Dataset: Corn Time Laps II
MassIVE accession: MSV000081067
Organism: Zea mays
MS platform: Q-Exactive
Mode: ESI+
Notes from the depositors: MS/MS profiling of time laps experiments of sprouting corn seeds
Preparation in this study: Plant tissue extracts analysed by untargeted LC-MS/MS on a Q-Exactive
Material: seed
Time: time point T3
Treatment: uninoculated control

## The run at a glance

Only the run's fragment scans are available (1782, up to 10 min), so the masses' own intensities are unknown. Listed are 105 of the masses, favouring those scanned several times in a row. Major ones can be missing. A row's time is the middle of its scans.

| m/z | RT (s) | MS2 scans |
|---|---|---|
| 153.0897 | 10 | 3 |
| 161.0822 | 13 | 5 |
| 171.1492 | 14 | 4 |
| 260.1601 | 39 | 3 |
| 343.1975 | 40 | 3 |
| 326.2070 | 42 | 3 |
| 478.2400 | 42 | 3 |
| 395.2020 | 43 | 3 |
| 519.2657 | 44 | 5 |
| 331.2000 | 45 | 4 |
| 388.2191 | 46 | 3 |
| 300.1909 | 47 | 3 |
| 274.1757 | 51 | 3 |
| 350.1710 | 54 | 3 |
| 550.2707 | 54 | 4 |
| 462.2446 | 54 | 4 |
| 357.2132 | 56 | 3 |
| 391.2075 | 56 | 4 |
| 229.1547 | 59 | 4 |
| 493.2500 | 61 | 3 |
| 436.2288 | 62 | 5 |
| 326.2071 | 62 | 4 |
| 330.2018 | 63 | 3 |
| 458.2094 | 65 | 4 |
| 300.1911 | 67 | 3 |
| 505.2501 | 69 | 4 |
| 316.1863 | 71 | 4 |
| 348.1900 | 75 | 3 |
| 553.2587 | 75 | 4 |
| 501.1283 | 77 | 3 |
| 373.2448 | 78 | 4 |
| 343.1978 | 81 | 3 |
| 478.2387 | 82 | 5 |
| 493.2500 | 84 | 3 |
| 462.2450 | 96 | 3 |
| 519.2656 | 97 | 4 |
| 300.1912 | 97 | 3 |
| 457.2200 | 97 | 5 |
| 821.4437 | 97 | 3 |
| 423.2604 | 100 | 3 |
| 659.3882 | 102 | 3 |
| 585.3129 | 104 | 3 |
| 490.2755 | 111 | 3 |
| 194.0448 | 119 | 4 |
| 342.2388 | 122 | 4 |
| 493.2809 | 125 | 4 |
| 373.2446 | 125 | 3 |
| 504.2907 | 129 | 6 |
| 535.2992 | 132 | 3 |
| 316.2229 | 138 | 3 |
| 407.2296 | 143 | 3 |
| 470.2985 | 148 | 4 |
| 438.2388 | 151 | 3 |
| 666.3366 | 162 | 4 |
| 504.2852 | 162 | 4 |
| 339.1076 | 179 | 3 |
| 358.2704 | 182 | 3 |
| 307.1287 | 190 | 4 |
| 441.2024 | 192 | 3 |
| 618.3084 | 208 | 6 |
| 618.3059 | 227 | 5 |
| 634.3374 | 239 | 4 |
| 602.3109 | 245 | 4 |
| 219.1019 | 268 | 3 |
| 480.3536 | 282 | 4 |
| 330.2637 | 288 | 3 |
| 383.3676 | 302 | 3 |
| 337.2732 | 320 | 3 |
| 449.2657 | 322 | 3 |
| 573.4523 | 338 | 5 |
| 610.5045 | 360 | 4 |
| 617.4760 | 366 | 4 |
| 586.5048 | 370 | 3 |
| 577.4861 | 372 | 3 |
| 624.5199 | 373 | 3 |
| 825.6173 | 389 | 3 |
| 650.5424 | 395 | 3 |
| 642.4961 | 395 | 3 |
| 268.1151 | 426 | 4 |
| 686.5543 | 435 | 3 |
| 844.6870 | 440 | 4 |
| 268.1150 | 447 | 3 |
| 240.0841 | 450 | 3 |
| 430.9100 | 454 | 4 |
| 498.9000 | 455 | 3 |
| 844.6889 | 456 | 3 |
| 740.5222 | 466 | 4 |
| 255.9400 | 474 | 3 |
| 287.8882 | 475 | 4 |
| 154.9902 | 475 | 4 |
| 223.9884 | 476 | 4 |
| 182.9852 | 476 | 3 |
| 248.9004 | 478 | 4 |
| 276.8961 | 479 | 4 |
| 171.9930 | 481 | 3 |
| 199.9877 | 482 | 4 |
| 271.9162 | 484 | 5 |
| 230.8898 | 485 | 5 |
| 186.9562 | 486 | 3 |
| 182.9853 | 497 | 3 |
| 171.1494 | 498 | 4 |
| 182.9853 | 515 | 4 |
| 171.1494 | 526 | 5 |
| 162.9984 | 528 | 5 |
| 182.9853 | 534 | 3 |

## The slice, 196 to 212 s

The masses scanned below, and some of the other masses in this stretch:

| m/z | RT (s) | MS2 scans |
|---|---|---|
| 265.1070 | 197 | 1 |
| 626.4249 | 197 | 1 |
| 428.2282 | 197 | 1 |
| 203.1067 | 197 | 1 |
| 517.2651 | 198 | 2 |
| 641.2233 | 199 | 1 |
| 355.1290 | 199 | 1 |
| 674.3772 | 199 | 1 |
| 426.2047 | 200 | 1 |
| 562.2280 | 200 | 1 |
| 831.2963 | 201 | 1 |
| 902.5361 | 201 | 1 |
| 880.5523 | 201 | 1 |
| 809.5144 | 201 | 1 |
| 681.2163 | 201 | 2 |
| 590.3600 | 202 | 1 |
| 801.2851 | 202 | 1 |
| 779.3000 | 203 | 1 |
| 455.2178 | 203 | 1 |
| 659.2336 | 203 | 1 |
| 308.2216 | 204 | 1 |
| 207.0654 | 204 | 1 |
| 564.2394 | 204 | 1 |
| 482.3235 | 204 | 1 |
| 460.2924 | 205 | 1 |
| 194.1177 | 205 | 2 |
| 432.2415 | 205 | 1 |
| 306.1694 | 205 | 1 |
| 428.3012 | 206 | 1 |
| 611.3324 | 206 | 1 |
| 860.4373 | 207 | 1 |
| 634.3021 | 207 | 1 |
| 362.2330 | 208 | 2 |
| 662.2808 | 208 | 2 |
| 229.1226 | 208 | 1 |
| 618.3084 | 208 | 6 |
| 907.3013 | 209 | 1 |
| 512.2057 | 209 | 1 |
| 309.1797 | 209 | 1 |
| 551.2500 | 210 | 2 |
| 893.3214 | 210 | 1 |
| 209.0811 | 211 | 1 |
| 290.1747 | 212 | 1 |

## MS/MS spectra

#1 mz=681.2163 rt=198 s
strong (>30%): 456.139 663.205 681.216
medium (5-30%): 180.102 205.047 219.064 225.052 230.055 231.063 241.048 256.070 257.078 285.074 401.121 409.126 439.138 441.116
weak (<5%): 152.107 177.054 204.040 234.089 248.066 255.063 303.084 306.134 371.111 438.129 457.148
Fragment formulas: 663.205 C33H36NaO13+, 205.047 C9H10NaO4+. C33H38NaO14+; most likely C33H38O14 as [M+Na]+. No structure assigned.

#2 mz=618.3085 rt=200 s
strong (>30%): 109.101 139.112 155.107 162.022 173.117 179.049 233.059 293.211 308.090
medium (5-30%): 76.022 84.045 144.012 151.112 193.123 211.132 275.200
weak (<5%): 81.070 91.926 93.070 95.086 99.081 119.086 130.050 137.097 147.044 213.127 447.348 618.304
Fragments: 293.211 C18H29O3+, 173.117 C9H17O3+, 139.112 C9H15O+. C28H48N3O10S+; most likely C28H47N3O10S as [M+H]+. No structure assigned. Likely class: Carboxylic acids and derivatives.

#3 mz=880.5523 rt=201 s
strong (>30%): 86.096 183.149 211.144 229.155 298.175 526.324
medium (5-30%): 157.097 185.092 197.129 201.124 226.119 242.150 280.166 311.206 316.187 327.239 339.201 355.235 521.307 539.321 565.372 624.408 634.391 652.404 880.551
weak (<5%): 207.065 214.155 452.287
Assigned ions: 229.155 C11H21N2O3+, 183.149 C10H19N2O+, 86.096 C5H12N+. Tentative composition C42H74N9O11+.

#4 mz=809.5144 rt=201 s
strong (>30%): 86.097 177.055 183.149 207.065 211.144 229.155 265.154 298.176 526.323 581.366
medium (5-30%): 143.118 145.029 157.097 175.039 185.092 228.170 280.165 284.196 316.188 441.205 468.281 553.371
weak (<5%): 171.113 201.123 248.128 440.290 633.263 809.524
Peaks explained: 298.176 C14H24N3O4+, 229.155 C11H21N2O3+, 177.055 C10H9O3+. Tentative composition C39H69N8O10+.

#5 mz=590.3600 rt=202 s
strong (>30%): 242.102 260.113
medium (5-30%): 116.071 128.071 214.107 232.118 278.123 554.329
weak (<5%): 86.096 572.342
Fragment formulas: 128.071 C6H10NO2+, 116.071 C5H10NO2+, 86.096 C5H12N+. Formula only (level 4): ion C33H53NO6P+; adduct uncertain.

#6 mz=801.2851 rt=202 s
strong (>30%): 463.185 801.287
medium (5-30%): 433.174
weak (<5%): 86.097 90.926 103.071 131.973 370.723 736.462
C40H46N2NaO14+; most likely C40H46N2O14 as [M+Na]+. No structure assigned. This ion alone may not settle the call.

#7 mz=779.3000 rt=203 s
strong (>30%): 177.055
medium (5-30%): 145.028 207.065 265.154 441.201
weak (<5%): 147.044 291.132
Appears at about the same time as scan 6, and the two masses fit one molecule, C40H46N2O14, as [M+Na]+ there and [M+H]+ here. The ion is then C40H47N2O14+.

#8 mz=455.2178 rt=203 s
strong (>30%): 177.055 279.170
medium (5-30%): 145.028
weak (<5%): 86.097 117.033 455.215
Peaks explained: 279.170 C15H23N2O3+, 177.055 C10H9O3+, 145.028 C9H5O2+, 117.033 C8H5O+. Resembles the [M+H]+ spectrum of Diferuloyl putrescine (COc1cc(C=CC(=O)NCCCCNC(=O)C=Cc2ccc(O)c(OC)c2)ccc1O, m/z 441.2020); the precursor differs by +CH2. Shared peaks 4, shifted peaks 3. Ion C25H31N2O6+, neutral C25H30N2O6. Most simply one more CH2 (methylated form or homolog), position undetermined. The formula is firmer than the structure.

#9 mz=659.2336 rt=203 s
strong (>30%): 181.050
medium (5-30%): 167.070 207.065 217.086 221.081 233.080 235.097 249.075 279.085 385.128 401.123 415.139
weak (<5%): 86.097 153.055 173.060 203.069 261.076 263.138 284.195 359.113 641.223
Appears at about the same time as scan 1, and the two masses fit one molecule, C33H38O14, as [M+Na]+ there and [M+H]+ here. That would make the ion C33H39O14+.

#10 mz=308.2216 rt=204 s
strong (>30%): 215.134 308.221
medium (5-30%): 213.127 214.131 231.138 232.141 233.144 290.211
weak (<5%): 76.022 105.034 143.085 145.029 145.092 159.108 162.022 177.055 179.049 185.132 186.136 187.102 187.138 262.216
Losses from the precursor: H2O to 290.211. Peaks explained: 290.211 C18H28NO2+, 262.216 C17H28NO+, 231.138 C15H19O2+, 213.127 C15H17O+. C18H30NO3+; most likely C18H29NO3 as [M+H]+. No structure assigned.

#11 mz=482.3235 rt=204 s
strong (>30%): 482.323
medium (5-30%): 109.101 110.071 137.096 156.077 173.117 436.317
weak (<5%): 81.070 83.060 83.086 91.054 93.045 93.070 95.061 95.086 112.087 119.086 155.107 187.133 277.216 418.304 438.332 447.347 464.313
Losses from the precursor: CH2O2 to 436.317. Tentative composition C25H44N3O6+. A better scan would help confirm this.

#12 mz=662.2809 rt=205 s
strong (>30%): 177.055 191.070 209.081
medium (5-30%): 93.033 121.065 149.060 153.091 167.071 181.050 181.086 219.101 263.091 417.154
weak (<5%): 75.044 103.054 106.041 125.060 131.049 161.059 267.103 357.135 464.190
Fragments: 209.081 C11H13O4+, 191.070 C11H11O3+, 181.086 C10H13O3+, 181.050 C9H9O4+, 177.055 C10H9O3+, 149.060 C9H9O2+. C33H44NO13+; most likely C33H40O13 as [M+NH4]+. No structure assigned.

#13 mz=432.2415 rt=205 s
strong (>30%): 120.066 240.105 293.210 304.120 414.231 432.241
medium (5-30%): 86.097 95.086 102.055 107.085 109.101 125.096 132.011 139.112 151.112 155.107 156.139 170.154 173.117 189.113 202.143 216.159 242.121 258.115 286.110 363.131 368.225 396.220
Assigned ions: 304.120 C13H22NO5S+, 293.210 C18H29O3+, 240.105 C12H18NO2S+. C21H38NO6S+; most likely C21H37NO6S as [M+H]+. No structure assigned.

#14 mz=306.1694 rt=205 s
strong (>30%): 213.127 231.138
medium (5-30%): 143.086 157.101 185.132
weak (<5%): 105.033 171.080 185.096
Fragments: 231.138 C15H19O2+, 213.127 C15H17O+, 185.132 C14H17+. The ion is C17H24NO4+.

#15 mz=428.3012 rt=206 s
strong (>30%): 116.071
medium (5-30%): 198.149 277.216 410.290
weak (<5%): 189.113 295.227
Fragments: 410.290 C23H40NO5+, 277.216 C18H29O2+, 116.071 C5H10NO2+. Ion C23H42NO6+; neutral C23H41NO6, RDBE 4; structure open.

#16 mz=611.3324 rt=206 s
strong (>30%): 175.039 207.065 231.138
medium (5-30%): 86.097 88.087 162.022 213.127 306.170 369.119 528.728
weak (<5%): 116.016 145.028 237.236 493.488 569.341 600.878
Fragments with one fitting formula: 88.087 C3H10N3+, 86.097 C5H12N+. No confident formula. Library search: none.

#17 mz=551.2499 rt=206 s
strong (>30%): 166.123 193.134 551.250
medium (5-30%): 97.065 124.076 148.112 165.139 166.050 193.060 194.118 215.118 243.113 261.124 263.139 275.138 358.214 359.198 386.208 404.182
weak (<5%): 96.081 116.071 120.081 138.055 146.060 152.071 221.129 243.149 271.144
Assigned product ions: 386.208 C21H28N3O4+, 193.134 C11H17N2O+, 166.123 C10H16NO+, 97.065 C6H9O+. Tentative composition C29H35N4O7+.

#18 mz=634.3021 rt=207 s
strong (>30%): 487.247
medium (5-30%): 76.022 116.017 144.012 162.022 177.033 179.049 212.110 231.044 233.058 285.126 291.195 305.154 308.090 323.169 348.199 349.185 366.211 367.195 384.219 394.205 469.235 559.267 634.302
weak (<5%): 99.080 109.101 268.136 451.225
Fragments: 487.247 C23H39N2O7S+, 162.022 C5H8NO3S+. C28H48N3O11S+; most likely C28H47N3O11S as [M+H]+. No structure assigned.

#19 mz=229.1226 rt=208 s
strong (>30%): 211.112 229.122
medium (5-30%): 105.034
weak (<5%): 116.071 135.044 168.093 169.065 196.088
Fragment formulas: 211.112 C15H15O+, 169.065 C12H9O+, 105.034 C7H5O+. The ion is C15H17O2+.

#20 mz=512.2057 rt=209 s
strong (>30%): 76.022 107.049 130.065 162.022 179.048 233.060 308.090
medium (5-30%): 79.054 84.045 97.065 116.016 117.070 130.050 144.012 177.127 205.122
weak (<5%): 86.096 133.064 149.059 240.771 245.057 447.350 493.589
Peaks explained: 308.090 C10H18N3O6S+, 162.022 C5H8NO3S+. C23H34N3O8S+; most likely C23H33N3O8S as [M+H]+. No structure assigned.

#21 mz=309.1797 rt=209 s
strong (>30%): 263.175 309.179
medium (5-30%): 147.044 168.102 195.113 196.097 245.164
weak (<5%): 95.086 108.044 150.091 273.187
Losses from the precursor: CH2O2 to 263.175. Peaks explained: 263.175 C15H23N2O2+, 195.113 C10H15N2O2+. C16H25N2O4+; most likely C16H24N2O4 as [M+H]+. No structure assigned.
Possible structures for C16H24N2O4 [M+H]+ (probability): 12% CCC(C)C(NC(=O)c1cc(CC(C)C)[nH]c(=O)c1)C(=O)O | 6% CCCCc1cnc(C(=O)NC(C(=O)O)C(C)CC)c(O)c1 (in silico) | 82% something else

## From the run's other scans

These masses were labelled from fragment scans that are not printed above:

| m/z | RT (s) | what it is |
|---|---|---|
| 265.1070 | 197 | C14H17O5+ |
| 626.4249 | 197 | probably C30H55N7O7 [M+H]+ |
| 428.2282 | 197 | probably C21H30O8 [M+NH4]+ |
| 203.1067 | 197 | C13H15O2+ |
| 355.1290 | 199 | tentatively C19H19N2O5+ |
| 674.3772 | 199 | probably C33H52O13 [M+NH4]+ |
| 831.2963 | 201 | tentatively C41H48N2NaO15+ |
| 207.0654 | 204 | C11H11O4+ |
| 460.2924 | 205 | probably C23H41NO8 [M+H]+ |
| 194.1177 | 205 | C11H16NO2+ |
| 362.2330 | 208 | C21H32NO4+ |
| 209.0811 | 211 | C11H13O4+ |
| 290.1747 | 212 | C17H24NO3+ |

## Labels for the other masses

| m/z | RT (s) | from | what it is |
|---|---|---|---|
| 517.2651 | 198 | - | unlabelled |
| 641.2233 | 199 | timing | probably [M+H-H2O]+ of the molecule that gives 659.2336 (C33H38O14) |
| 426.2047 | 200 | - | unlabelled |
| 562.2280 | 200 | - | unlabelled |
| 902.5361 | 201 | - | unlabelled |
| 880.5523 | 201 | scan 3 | tentatively C42H74N9O11+ |
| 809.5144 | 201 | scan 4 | tentatively C39H69N8O10+ |
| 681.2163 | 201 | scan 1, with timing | probably [M+Na]+ of the molecule that gives 659.2336 (C33H38O14) |
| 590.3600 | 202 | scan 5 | C33H53NO6P+ |
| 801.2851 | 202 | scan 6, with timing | probably [M+Na]+ of the molecule that gives 779.3000 (C40H46N2O14) |
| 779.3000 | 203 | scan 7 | probably C40H46N2O14 [M+H]+ |
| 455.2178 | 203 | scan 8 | probably C25H30N2O6 [M+H]+ |
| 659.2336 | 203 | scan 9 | probably C33H38O14 [M+H]+ |
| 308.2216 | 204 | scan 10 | probably C18H29NO3 [M+H]+ |
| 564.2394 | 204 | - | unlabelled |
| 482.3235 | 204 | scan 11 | tentatively C25H44N3O6+ |
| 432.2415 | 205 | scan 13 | probably C21H37NO6S [M+H]+ |
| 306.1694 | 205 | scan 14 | C17H24NO4+ |
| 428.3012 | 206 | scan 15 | C23H42NO6+ |
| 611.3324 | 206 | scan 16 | unlabelled |
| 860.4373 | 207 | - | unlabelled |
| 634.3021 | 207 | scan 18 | probably C28H47N3O11S [M+H]+ |
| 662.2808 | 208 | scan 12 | probably C33H40O13 [M+NH4]+ |
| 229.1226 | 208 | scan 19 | C15H17O2+ |
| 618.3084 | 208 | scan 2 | probably C28H47N3O10S [M+H]+ |
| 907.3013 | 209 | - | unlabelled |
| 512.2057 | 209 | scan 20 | probably C23H33N3O8S [M+H]+ |
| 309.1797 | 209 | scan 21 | probably C16H24N2O4 [M+H]+ |
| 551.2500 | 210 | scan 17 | tentatively C29H35N4O7+ |
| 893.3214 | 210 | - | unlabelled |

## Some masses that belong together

- At 203 s, 2 masses probably come from one molecule, C40H46N2O14: 779.3000 [M+H]+ and 801.2851 [M+Na]+.
- At 203 s, 3 masses probably come from one molecule, C33H38O14: 659.2336 [M+H]+, 681.2163 [M+Na]+ and 641.2233 [M+H-H2O]+.